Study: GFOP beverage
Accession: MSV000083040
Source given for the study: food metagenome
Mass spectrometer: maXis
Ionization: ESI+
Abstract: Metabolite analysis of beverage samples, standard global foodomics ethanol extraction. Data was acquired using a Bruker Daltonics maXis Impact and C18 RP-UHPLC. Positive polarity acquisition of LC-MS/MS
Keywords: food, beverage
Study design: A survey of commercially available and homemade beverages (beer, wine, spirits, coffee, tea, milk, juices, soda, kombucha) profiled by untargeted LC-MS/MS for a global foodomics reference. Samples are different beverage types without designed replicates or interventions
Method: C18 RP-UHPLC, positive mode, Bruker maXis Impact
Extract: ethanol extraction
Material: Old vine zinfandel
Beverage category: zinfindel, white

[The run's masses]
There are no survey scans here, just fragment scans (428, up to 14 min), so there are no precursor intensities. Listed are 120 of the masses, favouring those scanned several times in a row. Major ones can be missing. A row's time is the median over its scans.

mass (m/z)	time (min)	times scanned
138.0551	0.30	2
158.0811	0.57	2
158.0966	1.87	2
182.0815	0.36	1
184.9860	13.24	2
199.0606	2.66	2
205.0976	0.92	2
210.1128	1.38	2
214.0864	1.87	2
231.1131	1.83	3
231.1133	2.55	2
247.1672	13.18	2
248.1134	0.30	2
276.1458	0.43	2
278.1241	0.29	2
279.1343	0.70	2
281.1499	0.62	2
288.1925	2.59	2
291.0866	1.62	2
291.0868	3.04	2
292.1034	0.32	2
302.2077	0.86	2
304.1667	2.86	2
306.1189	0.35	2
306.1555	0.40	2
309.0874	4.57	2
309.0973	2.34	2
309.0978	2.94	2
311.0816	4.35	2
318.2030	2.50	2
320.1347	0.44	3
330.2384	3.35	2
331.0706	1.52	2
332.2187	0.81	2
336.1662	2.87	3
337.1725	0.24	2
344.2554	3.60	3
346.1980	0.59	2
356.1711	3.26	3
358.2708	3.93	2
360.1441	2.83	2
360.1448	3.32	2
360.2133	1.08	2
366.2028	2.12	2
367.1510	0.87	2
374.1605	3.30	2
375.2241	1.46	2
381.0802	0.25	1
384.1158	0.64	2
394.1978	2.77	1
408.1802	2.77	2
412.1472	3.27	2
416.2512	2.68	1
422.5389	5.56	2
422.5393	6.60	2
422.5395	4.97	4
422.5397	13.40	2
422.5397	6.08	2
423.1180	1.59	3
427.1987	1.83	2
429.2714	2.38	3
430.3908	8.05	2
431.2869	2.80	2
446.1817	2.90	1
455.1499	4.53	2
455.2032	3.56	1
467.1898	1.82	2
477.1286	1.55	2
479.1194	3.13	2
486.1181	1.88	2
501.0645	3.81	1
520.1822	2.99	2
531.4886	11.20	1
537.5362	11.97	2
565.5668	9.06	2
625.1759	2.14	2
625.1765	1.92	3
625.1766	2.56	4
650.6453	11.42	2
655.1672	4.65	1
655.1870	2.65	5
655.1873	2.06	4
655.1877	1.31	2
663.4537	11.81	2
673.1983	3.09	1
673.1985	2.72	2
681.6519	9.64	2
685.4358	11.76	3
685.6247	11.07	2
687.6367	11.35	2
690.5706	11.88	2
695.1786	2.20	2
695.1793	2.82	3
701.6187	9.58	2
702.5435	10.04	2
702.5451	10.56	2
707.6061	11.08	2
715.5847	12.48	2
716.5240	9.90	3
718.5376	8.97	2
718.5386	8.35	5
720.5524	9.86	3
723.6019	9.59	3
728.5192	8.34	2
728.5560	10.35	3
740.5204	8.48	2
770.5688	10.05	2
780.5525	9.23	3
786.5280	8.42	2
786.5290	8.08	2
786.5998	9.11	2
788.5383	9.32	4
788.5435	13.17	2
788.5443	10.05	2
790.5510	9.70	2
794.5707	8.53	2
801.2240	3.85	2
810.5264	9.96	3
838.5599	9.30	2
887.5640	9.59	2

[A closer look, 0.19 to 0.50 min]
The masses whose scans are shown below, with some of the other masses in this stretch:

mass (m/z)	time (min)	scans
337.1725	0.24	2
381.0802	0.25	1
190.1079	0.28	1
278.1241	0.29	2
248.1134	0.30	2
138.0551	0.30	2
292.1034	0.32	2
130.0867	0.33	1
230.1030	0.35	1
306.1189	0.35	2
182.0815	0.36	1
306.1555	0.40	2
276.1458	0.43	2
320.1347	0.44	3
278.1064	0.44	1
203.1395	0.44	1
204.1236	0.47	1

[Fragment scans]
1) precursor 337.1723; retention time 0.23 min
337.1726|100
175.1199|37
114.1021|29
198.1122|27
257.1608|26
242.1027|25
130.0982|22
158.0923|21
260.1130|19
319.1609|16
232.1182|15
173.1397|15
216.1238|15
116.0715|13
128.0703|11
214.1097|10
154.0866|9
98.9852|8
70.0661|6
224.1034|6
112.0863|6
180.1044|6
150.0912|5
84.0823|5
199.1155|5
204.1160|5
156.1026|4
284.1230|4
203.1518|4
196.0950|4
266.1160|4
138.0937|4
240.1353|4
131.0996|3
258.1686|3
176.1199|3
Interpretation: C12H25N4O7+; most likely C12H24N4O7 as [M+H]+. No structure assigned. (p = 0.94).
Ranked candidates for C12H24N4O7 [M+H]+:
  N2-Fructopyranosylarginine, N=C(N)NCCCC(NCC1(O)OCC(O)C(O)C1O)C(=O)O, p=0.17
  NC(N)=NCCCC(NC(C=O)C(O)C(O)C(O)CO)C(=O)O (in silico), p=0.08
  NC(N)=NCCCC(NC1C(O)OC(CO)C(O)C1O)C(=O)O, p=0.07
  NC(N)=NCCCC(NCC(=O)C(O)C(O)C(O)CO)C(=O)O, p=0.06
  none of these, p=0.62

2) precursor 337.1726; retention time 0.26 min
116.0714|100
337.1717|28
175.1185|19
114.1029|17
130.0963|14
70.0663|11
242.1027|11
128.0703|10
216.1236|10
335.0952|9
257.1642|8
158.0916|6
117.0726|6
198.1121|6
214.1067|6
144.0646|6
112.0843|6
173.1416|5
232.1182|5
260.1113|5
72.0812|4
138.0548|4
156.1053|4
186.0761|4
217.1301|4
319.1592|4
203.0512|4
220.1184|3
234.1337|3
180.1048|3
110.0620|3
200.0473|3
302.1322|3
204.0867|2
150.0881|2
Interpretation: C12H25N4O7+; most likely C12H24N4O7 as [M+H]+. No structure assigned. A better scan would help confirm this. (p = 0.89).
Ranked candidates for C12H24N4O7 [M+H]+:
  N2-Fructopyranosylarginine, N=C(N)NCCCC(NCC1(O)OCC(O)C(O)C1O)C(=O)O, p=0.14
  NC(N)=NCCCC(NC(C=O)C(O)C(O)C(O)CO)C(=O)O (in silico), p=0.06
  NC(N)=NCCCC(NC1C(O)OC(CO)C(O)C1O)C(=O)O, p=0.05
  NC(N)=NCCCC(NCC(=O)C(O)C(O)C(O)CO)C(=O)O, p=0.05
  none of these, p=0.70

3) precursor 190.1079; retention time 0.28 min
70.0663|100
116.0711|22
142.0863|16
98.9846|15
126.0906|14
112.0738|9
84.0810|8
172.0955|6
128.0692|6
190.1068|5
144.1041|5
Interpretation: Ion formula probably C8H16NO4+.

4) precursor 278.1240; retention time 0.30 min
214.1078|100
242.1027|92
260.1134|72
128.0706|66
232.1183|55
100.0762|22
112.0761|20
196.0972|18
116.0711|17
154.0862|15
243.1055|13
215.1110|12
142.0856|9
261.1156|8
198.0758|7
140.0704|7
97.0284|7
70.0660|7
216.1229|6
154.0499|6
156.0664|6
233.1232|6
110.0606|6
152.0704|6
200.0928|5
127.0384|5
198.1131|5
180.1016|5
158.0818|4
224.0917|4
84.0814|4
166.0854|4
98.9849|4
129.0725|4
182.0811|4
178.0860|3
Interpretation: C11H20NO7+; most likely C11H19NO7 as [M+H]+. No structure assigned. (p = 0.98).
Ranked candidates for C11H19NO7 [M+H]+:
  O=C(CN1CCCC1C(=O)O)C(O)C(O)C(O)CO, p=0.25
  O=C(O)C1CCCN1CC1(O)OCC(O)C(O)C1O, p=0.12
  N-(1-Deoxy-1-fructosyl)proline, O=C(O)C1CCCN1CC1(O)OC(CO)C(O)C1O, p=0.07
  O=C(O)C1CCCN1C1C(O)OC(CO)C(O)C1O, p=0.05
  none of these, p=0.51

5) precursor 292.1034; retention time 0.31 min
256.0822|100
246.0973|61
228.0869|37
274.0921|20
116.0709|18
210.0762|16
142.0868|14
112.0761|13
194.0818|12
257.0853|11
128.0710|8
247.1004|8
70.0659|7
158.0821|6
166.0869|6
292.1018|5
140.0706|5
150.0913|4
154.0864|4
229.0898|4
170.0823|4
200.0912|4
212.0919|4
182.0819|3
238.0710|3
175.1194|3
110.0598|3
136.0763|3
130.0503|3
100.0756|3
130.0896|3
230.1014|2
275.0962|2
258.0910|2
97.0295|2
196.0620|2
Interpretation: Ion formula C11H18NO8+; adduct and structure open. (p = 1.00)

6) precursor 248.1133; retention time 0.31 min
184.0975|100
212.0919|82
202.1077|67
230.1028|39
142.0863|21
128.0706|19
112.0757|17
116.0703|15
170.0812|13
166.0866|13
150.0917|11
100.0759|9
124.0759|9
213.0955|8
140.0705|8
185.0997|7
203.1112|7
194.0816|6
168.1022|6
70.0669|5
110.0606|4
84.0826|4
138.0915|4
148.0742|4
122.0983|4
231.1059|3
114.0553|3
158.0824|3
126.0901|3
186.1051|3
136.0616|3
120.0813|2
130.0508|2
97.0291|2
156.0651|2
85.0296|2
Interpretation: C10H18NO6+; most likely C10H17NO6 as [M+H]+. No structure assigned. (p = 0.97)

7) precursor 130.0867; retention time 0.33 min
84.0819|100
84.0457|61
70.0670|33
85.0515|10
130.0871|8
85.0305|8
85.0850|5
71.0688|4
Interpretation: Ion formula probably C6H12NO2+. May be an in-source fragment. (p = 0.80)

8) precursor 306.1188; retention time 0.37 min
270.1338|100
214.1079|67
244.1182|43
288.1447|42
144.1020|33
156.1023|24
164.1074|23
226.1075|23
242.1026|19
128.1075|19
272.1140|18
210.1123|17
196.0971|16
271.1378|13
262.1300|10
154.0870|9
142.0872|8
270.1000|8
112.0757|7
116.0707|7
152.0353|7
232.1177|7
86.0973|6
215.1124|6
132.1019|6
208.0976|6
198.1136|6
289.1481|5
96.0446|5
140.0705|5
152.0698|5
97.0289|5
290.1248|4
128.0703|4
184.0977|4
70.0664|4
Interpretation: Ion formula probably C12H20NO8+. (p = 0.70)

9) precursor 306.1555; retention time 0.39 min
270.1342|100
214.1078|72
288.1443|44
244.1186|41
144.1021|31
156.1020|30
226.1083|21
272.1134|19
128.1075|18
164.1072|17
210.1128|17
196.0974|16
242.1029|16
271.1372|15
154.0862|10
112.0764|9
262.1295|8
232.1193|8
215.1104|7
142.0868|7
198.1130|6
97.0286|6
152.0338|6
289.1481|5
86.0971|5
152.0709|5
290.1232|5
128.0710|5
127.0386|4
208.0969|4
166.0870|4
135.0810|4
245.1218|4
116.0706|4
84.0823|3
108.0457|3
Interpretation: C13H24NO7+; most likely C13H23NO7 as [M+H]+. No structure assigned. (p = 0.95). Likely class: Carboxylic acids and derivatives.
Ranked candidates for C13H23NO7 [M+H]+:
  CCOC(=O)C1CCCN1CC(=O)C(O)C(O)C(O)CO (in silico), p=0.15
  CCOC(=O)C1CCCN1CC1(O)OC(CO)C(O)C1O (in silico), p=0.03
  CCOC(=O)C1CCCN1CC1(O)OCC(O)C(O)C1O (in silico), p=0.03
  none of these, p=0.79

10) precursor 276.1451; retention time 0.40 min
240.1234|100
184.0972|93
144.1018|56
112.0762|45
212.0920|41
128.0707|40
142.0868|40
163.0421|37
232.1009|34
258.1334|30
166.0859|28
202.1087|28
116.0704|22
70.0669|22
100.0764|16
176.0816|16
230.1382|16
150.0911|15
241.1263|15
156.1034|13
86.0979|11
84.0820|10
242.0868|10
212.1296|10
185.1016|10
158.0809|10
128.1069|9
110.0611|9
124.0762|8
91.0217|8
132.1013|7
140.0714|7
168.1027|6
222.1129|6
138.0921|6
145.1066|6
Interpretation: Ion formula C12H22NO6+; adduct and structure open. (p = 0.99)

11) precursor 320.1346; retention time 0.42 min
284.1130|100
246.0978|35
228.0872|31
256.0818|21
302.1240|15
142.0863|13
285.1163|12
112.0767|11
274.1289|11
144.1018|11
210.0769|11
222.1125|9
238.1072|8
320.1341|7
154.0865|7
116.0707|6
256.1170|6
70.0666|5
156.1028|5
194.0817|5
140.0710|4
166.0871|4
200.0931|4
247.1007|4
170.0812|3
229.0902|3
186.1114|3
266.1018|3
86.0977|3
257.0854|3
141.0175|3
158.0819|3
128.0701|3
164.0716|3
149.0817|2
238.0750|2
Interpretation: Ion formula C13H22NO8+; adduct and structure open. (p = 1.00)

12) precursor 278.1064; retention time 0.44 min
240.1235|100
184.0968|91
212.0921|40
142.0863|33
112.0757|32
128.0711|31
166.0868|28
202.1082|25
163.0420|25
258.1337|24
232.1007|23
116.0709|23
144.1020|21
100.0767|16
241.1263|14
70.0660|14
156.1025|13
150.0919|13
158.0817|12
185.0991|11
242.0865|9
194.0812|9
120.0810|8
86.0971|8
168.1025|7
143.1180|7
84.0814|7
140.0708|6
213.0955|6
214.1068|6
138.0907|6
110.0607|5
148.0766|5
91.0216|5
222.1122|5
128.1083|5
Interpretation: Mass differences fit CH2O2 to 232.1007. By mass alone: 144.1020 C7H14NO2+, 142.0863 C7H12NO2+, 128.0711 C6H10NO2+, 116.0709 C5H10NO2+, 112.0757 C6H10NO+.

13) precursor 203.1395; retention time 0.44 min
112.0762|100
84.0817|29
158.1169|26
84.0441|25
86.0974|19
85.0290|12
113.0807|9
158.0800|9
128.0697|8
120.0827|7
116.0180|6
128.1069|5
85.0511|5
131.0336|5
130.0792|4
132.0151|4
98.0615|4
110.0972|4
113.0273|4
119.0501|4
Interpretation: Ion formula C9H19N2O3+; adduct and structure open. (p = 0.99)

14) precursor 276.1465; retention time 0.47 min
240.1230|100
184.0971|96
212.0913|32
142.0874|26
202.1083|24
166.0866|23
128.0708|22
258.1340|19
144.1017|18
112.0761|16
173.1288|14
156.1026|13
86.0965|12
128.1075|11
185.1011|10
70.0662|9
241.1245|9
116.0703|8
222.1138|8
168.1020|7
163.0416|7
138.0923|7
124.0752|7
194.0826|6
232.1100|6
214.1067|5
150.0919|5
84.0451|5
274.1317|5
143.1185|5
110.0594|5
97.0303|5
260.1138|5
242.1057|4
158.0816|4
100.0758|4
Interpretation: By mass alone: 173.1288 C8H17N2O2+, 156.1026 C8H14NO2+, 128.0708 C6H10NO2+, 112.0761 C6H10NO+, 86.0965 C5H12N+.

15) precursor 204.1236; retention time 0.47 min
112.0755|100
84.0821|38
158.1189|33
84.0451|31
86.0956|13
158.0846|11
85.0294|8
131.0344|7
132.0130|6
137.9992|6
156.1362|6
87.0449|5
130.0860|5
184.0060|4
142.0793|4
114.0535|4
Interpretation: Ion formula C9H18NO4+; adduct and structure open. (p = 1.00)

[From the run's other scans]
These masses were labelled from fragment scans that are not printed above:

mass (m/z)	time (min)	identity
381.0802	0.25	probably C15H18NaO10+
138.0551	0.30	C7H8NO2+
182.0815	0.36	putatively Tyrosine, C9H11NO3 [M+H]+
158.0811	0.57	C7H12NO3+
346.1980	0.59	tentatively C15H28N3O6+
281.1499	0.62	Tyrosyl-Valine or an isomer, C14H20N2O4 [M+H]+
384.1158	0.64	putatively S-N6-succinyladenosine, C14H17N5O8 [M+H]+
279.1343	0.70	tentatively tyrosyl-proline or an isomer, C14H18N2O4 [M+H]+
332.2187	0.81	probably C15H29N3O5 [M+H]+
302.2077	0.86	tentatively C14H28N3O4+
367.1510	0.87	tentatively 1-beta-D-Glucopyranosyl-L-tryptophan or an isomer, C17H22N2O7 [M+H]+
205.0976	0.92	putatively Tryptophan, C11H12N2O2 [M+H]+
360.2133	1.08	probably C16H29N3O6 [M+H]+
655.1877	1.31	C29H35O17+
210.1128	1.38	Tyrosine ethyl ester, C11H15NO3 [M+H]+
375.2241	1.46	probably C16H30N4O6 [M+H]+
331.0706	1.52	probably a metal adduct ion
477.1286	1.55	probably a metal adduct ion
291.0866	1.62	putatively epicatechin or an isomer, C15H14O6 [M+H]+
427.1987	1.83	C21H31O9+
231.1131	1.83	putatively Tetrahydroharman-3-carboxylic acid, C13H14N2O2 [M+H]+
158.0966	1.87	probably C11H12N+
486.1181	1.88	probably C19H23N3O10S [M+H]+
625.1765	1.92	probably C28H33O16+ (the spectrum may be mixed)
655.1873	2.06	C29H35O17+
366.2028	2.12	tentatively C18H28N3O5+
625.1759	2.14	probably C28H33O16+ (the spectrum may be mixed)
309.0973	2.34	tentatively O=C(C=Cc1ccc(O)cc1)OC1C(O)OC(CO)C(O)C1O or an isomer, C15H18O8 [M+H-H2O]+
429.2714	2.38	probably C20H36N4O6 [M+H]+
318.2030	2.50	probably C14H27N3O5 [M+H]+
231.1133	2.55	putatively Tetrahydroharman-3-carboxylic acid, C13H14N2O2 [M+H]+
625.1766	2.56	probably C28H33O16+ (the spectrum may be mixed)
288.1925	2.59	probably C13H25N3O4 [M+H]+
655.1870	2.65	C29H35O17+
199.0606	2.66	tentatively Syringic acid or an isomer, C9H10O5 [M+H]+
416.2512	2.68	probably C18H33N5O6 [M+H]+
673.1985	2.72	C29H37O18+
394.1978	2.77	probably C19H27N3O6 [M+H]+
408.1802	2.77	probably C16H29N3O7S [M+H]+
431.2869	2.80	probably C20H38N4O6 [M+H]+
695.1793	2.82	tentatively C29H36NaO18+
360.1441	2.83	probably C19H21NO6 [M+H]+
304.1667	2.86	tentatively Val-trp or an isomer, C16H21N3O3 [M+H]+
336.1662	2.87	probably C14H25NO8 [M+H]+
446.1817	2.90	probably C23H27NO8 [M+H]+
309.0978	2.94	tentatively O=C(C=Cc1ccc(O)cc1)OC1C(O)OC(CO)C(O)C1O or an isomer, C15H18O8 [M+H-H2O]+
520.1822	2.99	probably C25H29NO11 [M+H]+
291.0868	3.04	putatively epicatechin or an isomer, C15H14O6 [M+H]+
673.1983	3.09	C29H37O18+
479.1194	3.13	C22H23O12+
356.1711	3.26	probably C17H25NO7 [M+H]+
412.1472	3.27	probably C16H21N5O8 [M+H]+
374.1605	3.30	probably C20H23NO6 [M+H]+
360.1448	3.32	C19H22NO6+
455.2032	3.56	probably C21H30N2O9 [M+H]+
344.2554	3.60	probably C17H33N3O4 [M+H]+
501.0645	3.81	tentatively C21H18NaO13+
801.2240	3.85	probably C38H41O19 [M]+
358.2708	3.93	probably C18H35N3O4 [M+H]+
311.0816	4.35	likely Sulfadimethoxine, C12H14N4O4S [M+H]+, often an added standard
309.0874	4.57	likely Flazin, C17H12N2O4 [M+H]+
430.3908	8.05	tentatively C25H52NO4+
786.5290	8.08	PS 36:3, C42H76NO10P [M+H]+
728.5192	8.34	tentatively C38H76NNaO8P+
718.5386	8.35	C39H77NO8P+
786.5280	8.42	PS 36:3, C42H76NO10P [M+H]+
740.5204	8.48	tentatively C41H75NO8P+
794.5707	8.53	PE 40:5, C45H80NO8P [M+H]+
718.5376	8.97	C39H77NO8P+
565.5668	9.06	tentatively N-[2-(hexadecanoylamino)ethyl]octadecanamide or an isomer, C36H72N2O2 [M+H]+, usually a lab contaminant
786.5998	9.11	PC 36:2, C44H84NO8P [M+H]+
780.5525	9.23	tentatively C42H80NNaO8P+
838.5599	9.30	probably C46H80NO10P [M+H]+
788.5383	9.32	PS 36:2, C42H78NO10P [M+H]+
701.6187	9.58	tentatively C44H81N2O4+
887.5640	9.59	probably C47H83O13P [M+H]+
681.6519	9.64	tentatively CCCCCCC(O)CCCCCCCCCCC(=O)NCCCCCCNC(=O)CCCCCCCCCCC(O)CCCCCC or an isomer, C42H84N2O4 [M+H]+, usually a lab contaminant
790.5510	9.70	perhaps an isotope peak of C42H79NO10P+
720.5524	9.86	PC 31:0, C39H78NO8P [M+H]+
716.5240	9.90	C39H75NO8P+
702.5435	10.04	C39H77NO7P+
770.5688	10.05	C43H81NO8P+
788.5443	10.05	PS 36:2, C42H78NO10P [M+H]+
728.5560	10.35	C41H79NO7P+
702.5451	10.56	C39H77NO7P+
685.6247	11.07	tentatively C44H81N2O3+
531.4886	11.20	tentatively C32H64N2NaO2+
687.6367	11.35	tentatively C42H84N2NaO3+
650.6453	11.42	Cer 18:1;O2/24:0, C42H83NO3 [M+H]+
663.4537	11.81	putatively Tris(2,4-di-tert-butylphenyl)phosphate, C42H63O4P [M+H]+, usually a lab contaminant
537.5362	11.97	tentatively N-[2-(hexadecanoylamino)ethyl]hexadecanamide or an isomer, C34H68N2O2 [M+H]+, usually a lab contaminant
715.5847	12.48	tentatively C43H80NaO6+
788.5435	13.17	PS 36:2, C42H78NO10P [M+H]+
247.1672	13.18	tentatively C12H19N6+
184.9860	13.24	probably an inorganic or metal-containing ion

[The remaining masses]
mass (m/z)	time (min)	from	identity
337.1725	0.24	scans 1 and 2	probably C12H24N4O7 [M+H]+
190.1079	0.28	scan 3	tentatively C8H16NO4+
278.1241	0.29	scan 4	probably C11H19NO7 [M+H]+
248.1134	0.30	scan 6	probably C10H17NO6 [M+H]+
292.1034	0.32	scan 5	C11H18NO8+
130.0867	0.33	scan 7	tentatively C6H12NO2+
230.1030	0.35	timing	probably [M+H-H2O]+ of the molecule that gives 248.1134 (C10H17NO6)
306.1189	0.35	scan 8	tentatively C12H20NO8+
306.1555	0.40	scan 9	probably C13H23NO7 [M+H]+
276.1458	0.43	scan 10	C12H22NO6+
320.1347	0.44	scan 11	C13H22NO8+
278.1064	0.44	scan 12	unlabelled
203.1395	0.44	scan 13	C9H19N2O3+
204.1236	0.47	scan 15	C9H18NO4+
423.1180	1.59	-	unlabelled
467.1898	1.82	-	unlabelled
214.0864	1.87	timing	probably [M+H-NH3]+ of the molecule that gives 231.1131 (putatively Tetrahydroharman-3-carboxylic acid)
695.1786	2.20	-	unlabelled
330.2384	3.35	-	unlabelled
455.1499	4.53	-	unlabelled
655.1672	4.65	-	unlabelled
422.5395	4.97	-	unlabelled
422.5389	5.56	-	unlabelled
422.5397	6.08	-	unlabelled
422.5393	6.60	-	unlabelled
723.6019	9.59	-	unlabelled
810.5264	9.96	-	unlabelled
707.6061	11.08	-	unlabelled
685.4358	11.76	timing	probably [M+Na]+ of the molecule that gives 663.4537 (putatively Tris(2,4-di-tert-butylphenyl)phosphate), usually a lab contaminant
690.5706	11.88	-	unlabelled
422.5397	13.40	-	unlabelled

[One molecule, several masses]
- At 0.30 min, 2 masses probably come from one molecule, C10H17NO6: 248.1134 [M+H]+ and 230.1030 [M+H-H2O]+.
- At 1.83 min, 2 masses probably come from one molecule, putatively Tetrahydroharman-3-carboxylic acid (C13H14N2O2): 231.1131 [M+H]+ and 214.0864 [M+H-NH3]+.
- At 11.81 min, 2 masses probably come from one molecule, putatively Tris(2,4-di-tert-butylphenyl)phosphate (C42H63O4P), usually a lab contaminant: 663.4537 [M+H]+ and 685.4358 [M+Na]+.